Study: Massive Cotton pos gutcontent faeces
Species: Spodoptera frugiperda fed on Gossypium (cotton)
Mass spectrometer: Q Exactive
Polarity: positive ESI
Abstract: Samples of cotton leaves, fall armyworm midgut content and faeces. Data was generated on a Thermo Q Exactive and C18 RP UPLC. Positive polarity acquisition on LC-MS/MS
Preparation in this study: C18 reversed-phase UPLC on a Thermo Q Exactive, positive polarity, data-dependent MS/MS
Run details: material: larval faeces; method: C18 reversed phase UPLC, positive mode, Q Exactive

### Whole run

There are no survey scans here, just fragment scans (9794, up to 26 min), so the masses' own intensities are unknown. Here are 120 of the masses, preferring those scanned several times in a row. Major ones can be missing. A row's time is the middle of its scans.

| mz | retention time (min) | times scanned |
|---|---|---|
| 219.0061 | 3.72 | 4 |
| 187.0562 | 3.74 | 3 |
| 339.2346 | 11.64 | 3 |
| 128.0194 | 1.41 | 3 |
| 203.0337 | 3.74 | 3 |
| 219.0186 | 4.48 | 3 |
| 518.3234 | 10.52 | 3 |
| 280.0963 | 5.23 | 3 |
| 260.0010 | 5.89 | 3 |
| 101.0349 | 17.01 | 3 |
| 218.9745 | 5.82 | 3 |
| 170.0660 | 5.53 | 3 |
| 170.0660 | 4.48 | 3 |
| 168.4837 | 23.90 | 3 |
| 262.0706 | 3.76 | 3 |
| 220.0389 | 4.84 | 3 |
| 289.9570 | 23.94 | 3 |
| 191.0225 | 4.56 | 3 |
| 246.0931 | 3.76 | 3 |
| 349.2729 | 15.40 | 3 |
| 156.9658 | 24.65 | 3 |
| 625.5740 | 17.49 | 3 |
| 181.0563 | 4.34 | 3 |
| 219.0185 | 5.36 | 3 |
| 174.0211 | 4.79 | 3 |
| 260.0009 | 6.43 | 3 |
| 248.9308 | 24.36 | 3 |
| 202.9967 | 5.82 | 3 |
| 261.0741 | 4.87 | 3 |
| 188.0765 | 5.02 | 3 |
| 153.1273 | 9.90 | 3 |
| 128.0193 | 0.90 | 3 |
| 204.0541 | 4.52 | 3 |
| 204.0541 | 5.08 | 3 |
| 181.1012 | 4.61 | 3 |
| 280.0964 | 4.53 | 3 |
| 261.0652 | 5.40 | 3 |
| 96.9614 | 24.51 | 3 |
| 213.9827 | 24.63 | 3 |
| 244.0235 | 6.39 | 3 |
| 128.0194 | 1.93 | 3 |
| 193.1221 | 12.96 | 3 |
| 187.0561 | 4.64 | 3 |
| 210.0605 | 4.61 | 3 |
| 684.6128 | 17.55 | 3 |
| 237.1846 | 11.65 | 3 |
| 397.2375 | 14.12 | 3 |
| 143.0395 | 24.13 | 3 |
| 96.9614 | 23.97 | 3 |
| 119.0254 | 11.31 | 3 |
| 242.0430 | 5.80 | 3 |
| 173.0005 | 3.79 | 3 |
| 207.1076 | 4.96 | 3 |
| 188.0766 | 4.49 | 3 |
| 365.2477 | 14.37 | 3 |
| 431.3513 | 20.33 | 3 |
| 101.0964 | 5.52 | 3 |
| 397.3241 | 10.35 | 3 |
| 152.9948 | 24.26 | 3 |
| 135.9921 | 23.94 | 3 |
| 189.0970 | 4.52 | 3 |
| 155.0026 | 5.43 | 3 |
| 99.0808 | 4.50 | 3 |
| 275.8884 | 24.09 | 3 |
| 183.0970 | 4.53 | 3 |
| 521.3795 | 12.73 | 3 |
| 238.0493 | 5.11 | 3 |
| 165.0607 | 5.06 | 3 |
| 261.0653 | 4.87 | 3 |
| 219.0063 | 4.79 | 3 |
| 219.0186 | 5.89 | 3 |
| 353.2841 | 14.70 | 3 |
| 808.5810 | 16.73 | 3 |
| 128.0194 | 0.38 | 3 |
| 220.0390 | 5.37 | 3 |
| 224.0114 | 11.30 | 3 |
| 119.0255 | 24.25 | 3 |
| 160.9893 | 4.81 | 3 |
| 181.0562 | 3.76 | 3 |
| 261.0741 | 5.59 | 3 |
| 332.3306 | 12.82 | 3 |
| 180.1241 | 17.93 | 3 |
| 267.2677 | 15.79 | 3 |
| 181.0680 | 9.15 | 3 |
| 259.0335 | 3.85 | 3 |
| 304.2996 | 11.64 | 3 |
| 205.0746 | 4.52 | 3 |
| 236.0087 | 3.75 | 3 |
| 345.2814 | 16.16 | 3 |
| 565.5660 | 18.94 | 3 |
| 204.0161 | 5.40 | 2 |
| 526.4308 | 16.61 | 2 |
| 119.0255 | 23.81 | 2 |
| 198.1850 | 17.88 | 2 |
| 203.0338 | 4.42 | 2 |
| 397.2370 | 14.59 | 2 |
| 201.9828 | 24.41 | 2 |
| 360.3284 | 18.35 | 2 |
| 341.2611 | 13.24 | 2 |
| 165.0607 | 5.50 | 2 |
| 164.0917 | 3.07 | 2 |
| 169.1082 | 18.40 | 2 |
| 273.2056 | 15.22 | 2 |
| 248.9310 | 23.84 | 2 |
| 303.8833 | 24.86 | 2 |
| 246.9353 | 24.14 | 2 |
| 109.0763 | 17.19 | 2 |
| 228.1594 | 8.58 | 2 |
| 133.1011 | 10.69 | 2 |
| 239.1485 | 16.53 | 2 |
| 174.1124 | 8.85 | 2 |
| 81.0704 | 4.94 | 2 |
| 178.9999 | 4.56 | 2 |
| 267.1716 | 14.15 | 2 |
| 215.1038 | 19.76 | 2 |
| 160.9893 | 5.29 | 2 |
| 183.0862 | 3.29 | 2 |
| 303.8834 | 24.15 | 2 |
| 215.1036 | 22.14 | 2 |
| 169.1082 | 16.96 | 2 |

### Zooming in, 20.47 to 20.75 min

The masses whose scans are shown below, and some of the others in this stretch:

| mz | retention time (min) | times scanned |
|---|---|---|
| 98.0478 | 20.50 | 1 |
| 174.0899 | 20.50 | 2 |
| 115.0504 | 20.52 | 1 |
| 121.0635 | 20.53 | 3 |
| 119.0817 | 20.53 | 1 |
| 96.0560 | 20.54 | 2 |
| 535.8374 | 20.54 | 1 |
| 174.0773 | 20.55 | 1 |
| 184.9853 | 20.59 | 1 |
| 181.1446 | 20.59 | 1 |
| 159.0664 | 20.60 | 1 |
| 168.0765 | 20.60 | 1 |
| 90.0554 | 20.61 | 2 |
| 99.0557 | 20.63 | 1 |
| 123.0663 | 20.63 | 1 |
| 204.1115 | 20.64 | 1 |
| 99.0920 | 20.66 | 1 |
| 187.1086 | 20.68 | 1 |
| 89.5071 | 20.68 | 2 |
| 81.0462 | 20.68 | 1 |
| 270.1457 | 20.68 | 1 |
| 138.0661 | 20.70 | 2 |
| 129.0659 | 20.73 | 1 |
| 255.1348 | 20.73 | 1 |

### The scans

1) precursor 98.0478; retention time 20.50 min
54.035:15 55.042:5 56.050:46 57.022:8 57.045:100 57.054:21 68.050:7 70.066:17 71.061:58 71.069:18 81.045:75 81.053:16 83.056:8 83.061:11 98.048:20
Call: By mass alone: 81.045 C4H5N2+, 68.050 C4H6N+, 57.045 C2H5N2+, 56.050 C3H6N+, 54.035 C3H4N+.

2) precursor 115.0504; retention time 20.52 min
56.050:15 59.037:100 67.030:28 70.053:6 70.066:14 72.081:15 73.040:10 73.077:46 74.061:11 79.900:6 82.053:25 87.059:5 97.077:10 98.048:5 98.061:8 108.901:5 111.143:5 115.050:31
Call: Ion formula probably C4H7N2O2+. Confidence 0.62.
Peaks:
- 56.050: C3H6N+ (CHNO2 lost)
- 67.030: C3H3N2+ (CH4O2 lost)
- 73.040: C2H5N2O+ (C2H2O lost)
- 115.050: C4H7N2O2+ precursor

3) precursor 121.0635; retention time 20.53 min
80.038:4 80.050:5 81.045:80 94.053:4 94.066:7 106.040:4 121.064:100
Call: By mass alone: 81.045 C4H5N2+, 80.050 C5H6N+.

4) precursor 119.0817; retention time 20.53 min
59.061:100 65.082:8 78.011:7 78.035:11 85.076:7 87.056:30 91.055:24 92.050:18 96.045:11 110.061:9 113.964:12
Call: Ion formula probably C4H11N2O2+. Confidence 0.83.
Peaks:
- 59.061: C2H7N2+ (C2H4O2 lost)
- 87.056: C3H7N2O+ (CH4O lost)

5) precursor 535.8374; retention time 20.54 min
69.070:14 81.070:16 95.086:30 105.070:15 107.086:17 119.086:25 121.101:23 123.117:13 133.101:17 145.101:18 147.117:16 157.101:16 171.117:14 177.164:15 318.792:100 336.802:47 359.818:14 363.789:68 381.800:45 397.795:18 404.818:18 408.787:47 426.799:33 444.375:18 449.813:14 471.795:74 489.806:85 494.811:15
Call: Likely inorganic or metal-containing ion. Confidence 0.80.

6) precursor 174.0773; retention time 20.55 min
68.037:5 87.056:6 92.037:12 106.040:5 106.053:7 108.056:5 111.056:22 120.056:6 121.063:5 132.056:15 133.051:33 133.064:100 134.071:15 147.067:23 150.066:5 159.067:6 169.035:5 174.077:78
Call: The ion is C8H8N5+. This scan alone may not settle the call. Confidence 0.94.
Peaks:
- 92.037: C5H4N2+•
- 106.040: C5H4N3+ (C3H4N2 lost)
- 108.056: C5H6N3+ (C3H2N2 lost)
- 120.056: C6H6N3+ (C2H2N2 lost)
- 132.056: C7H6N3+ (CH2N2 lost)
- 133.051: C6H5N4+ (C2H3N lost)
- 133.064: C7H7N3+•
- 134.071: C7H8N3+ (CN2 lost)
- 147.067: C7H7N4+ (HCN lost)
- 174.077: C8H8N5+ precursor

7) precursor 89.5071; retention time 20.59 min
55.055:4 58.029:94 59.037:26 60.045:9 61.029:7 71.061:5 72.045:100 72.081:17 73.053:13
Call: Not annotated.

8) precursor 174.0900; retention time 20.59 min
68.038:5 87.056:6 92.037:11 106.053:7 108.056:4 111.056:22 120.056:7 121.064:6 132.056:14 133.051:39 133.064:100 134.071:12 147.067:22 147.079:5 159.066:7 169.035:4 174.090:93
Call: By mass alone: 134.071 C7H8N3+, 133.051 C6H5N4+, 132.056 C7H6N3+, 120.056 C6H6N3+.

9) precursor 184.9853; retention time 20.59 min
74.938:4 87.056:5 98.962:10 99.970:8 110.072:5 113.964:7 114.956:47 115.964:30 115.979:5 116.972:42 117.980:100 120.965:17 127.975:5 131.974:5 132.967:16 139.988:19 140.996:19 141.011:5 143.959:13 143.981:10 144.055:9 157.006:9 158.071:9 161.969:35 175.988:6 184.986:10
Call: Likely inorganic or metal-containing ion. Confidence 0.80.

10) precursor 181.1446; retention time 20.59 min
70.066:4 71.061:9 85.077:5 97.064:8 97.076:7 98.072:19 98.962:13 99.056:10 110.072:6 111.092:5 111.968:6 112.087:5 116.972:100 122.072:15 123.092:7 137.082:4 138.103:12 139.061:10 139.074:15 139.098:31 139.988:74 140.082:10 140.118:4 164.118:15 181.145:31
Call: The ion is C9H17N4+. This ion alone may not settle the call. Some main peaks are unassigned, so the spectrum may be mixed.

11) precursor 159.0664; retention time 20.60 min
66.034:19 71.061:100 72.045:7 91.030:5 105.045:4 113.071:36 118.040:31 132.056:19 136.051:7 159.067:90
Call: The ion is C8H7N4+.

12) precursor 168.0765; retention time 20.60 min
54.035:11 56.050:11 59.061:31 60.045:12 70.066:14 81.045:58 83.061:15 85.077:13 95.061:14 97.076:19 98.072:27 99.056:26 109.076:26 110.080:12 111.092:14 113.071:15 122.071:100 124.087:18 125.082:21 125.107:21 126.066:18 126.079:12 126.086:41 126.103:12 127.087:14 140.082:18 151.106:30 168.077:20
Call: C7H10N3O2+; most likely C7H9N3O2 as [M+H]+. No structure assigned. Confidence 0.74.
Chance of each structure for C7H9N3O2 [M+H]+:
- 2-(4-amino-2-methylpyrimidin-5-yl)acetic acid, Cc1ncc(CC(=O)O)c(N)n1, p=0.17
- Spinacine, O=C(O)C1Cc2[nH]cnc2CN1, p=0.05
- none of these, p=0.78
Peaks:
- 54.035: C3H4N+
- 56.050: C3H6N+
- 59.061: C2H7N2+
- 60.045: C2H6NO+
- 70.066: C4H8N+ (C3H2N2O2 lost)
- 81.045: C4H5N2+ (C3H5NO2 lost)
- 83.061: C4H7N2+ (C3H3NO2 lost)
- 85.077: C4H9N2+ (C3HNO2 lost)
- 95.061: C5H7N2+ (C2H3NO2 lost)
- 97.076: C5H9N2+ (C2HNO2 lost)
- 98.072: C4H8N3+ (C3H2O2 lost)
- 99.056: C4H7N2O+ (C3H3NO lost)
- 109.076: C6H9N2+ (CHNO2 lost)
- 113.071: C5H9N2O+ (C2HNO lost)
- 122.071: C6H8N3+ (CH2O2 lost)
- 124.087: C6H10N3+ (CO2 lost)
- 126.066: C5H8N3O+ (C2H2O lost)
- 140.082: C6H10N3O+ (CO lost)
- 168.077: C7H10N3O2+ precursor

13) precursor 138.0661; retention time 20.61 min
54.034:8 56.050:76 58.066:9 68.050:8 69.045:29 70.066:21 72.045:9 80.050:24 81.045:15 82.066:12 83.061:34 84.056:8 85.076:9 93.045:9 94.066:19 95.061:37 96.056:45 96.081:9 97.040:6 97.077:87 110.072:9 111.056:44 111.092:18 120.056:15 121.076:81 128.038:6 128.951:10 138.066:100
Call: The ion is C6H8N3O+. Confidence 1.00.
Peaks:
- 54.034: C3H4N+ (C3H4N2O lost)
- 56.050: C3H6N+ (C3H2N2O lost)
- 68.050: C4H6N+ (C2H2N2O lost)
- 69.045: C3H5N2+ (C3H3NO lost)
- 70.066: C4H8N+ (C2N2O lost)
- 72.045: C3H6NO+ (C3H2N2 lost)
- 80.050: C5H6N+ (CH2N2O lost)
- 81.045: C4H5N2+ (C2H3NO lost)
- 82.066: C5H8N+ (CN2O lost)
- 83.061: C4H7N2+ (C2HNO lost)
- 84.056: C3H6N3+ (C3H2O lost)
- 93.045: C5H5N2+ (CH3NO lost)
- 95.061: C5H7N2+ (HNCO lost)
- 96.056: C4H6N3+ (C2H2O lost)
- 97.040: C4H5N2O+ (C2H3N lost)
- 110.072: C5H8N3+ (CO lost)
- 111.056: C5H7N2O+ (HCN lost)
- 120.056: C6H6N3+ (H2O lost)
- 138.066: C6H8N3O+ precursor

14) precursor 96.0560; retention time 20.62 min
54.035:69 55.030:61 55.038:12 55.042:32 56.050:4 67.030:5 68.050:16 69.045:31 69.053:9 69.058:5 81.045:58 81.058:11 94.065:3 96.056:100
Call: Ion formula probably C4H6N3+. Confidence 0.70.
Chance of each structure for C4H5N3 [M+H]+:
- 2-aminopyrimidine, Nc1ncccn1, p=0.14
- none of these, p=0.86
Peaks:
- 54.035: C3H4N+ (CH2N2 lost)
- 55.030: C2H3N2+ (C2H3N lost)
- 56.050: C3H6N+ (CN2 lost)
- 67.030: C3H3N2+ (CH3N lost)
- 69.045: C3H5N2+ (HCN lost)
- 96.056: C4H6N3+ precursor

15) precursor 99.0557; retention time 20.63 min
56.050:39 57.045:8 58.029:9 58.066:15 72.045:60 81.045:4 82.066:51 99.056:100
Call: C4H7N2O+; most likely C4H6N2O as [M+H]+. No structure assigned. Confidence 0.86.
Peaks:
- 56.050: C3H6N+ (HNCO lost)
- 57.045: C2H5N2+ (C2H2O lost)
- 58.029: C2H4NO+ (C2H3N lost)
- 72.045: C3H6NO+ (HCN lost)
- 81.045: C4H5N2+ (H2O lost)
- 99.056: C4H7N2O+ precursor

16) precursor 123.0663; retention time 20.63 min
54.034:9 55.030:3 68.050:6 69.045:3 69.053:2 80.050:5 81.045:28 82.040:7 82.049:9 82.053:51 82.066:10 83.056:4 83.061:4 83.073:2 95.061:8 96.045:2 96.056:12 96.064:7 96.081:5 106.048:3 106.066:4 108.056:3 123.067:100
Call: Mass differences fit HCN to 96.056. Ranked ion formulas (unconfirmed): C5H7N4+, score 0.74. The first would be C5H6N4 as [M+H]+. Assuming C5H7N4+: fragments: 96.056 C4H6N3+, 83.061 C4H7N2+, 82.040 C3H4N3+, 81.045 C4H5N2+, 69.045 C3H5N2+, 68.050 C4H6N+, 55.030 C2H3N2+, 54.034 C3H4N+.

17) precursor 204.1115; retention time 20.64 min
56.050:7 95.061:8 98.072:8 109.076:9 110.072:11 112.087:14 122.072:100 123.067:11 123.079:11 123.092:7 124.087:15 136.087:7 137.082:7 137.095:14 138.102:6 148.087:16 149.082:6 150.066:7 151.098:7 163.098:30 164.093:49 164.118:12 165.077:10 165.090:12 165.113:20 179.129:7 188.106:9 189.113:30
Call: By mass alone: 164.118 C9H14N3+, 148.087 C8H10N3+, 137.082 C6H9N4+, 136.087 C7H10N3+, 124.087 C6H10N3+, 123.092 C7H11N2+, 122.072 C6H8N3+, 112.087 C5H10N3+, 110.072 C5H8N3+, 109.076 C6H9N2+, 98.072 C4H8N3+, 95.061 C5H7N2+, 56.050 C3H6N+.

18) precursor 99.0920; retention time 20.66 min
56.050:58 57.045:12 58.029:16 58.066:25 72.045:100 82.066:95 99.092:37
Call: The ion is C5H11N2+. Confidence 0.99.
Peaks:
- 56.050: C3H6N+ (C2H5N lost)
- 57.045: C2H5N2+ (C3H6 lost)
- 58.066: C3H8N+ (C2H3N lost)
- 82.066: C5H8N+ (NH3 lost)
- 99.092: C5H11N2+ precursor

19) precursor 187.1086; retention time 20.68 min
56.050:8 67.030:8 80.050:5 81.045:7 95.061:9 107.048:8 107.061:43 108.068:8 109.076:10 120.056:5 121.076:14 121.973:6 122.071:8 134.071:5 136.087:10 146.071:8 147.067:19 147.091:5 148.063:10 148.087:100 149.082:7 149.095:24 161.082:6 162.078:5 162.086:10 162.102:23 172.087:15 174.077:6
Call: By mass alone: 172.087 C10H10N3+, 148.087 C8H10N3+, 146.071 C8H8N3+, 136.087 C7H10N3+, 122.071 C6H8N3+, 121.076 C7H9N2+, 109.076 C6H9N2+, 95.061 C5H7N2+, 81.045 C4H5N2+, 67.030 C3H3N2+, 56.050 C3H6N+.

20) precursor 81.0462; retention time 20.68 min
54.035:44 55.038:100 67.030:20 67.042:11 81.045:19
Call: C4H5N2+; most likely C4H4N2 as [M+H]+. No structure assigned. Some main peaks are unassigned, so the spectrum may be mixed.

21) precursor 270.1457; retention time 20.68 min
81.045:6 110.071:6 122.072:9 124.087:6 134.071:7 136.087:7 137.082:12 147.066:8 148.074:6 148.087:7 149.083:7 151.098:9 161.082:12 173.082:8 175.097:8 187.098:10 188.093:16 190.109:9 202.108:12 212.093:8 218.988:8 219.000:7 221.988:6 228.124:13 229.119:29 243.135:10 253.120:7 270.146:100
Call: Mass differences fit NH3 to 253.120, HCN to 243.135. Ranked ion formulas (unconfirmed): C12H20N3O4+, score 0.53. The first would be C12H19N3O4 as [M+H]+. Assuming C12H20N3O4+: fragment formulas: 253.120 C12H17N2O4+, 243.135 C11H19N2O4+, 229.119 C10H17N2O4+, 228.124 C11H18NO4+, 212.093 C10H14NO4+, 202.108 C9H16NO4+, 190.109 C8H16NO4+, 188.093 C8H14NO4+, 187.098 C9H15O4+, 175.097 C8H15O4+, 173.082 C8H13O4+, 161.082 C7H13O4+, 151.098 C6H15O4+, 148.087 C8H10N3+, 147.066 C6H11O4+, 137.082 C5H13O4+, 136.087 C7H10N3+, 134.071 C7H8N3+, 124.087 C6H10N3+, 122.072 C6H8N3+, 110.071 C5H8N3+, 81.045 C4H5N2+.

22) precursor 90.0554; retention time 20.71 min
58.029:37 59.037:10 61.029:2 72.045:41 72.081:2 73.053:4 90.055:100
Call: C3H8NO2+; most likely C3H7NO2 as [M+H]+. No structure assigned. Confidence 0.88.
Chance of each structure for C3H7NO2 [M+H]+:
- Alanine, CC(N)C(=O)O, p=0.22
- methoxyacetamide, COCC(N)=O, p=0.03
- 2-aminocyclopropane-1,1-diol, NC1CC1(O)O, p=0.03
- none of these, p=0.72
Peaks:
- 58.029: C2H4NO+ (CH4O lost)
- 61.029: C2H5O2+ (CH3N lost)
- 72.045: C3H6NO+ (H2O lost)
- 90.055: C3H8NO2+ precursor

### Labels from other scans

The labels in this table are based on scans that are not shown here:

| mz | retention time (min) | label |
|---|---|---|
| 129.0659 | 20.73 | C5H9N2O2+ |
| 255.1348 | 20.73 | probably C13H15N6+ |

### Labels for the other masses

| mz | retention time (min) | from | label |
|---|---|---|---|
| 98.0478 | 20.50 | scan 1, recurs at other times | unlabelled (perhaps background, or a peak's tail) |
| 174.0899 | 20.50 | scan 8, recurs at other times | unlabelled (perhaps background, or a peak's tail) |
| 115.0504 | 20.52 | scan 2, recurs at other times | tentatively C4H7N2O2+ (perhaps background, or a peak's tail) |
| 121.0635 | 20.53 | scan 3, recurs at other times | unlabelled (perhaps background, or a peak's tail) |
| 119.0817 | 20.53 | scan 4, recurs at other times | tentatively C4H11N2O2+ (perhaps background, or a peak's tail) |
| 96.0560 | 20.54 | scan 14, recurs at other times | tentatively C4H6N3+ (perhaps background, or a peak's tail) |
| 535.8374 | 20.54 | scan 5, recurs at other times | probably an inorganic or metal-containing ion (perhaps background, or a peak's tail) |
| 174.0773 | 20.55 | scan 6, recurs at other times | probably C8H8N5+ (perhaps background, or a peak's tail) |
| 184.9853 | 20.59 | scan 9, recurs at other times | probably an inorganic or metal-containing ion (perhaps background, or a peak's tail) |
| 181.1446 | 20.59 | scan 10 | probably C9H17N4+ (the spectrum may be mixed) |
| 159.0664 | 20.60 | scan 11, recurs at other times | probably C8H7N4+ (perhaps background, or a peak's tail) |
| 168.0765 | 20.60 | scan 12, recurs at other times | probably C7H9N3O2 [M+H]+ (perhaps background, or a peak's tail) |
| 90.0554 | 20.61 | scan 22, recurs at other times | probably C3H7NO2 [M+H]+ (perhaps background, or a peak's tail) |
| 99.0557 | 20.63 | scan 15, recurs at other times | probably C4H6N2O [M+H]+ (perhaps background, or a peak's tail) |
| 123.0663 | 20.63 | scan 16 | unlabelled |
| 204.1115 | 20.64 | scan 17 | unlabelled |
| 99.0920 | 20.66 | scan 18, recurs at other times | C5H11N2+ (perhaps background, or a peak's tail) |
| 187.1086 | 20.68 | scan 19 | unlabelled |
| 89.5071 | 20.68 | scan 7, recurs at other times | unlabelled (perhaps background, or a peak's tail) |
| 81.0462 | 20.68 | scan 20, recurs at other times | probably C4H4N2 [M+H]+ (the spectrum may be mixed) (perhaps background, or a peak's tail) |
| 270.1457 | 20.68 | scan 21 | unlabelled |
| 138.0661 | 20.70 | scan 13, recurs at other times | C6H8N3O+ (perhaps background, or a peak's tail) |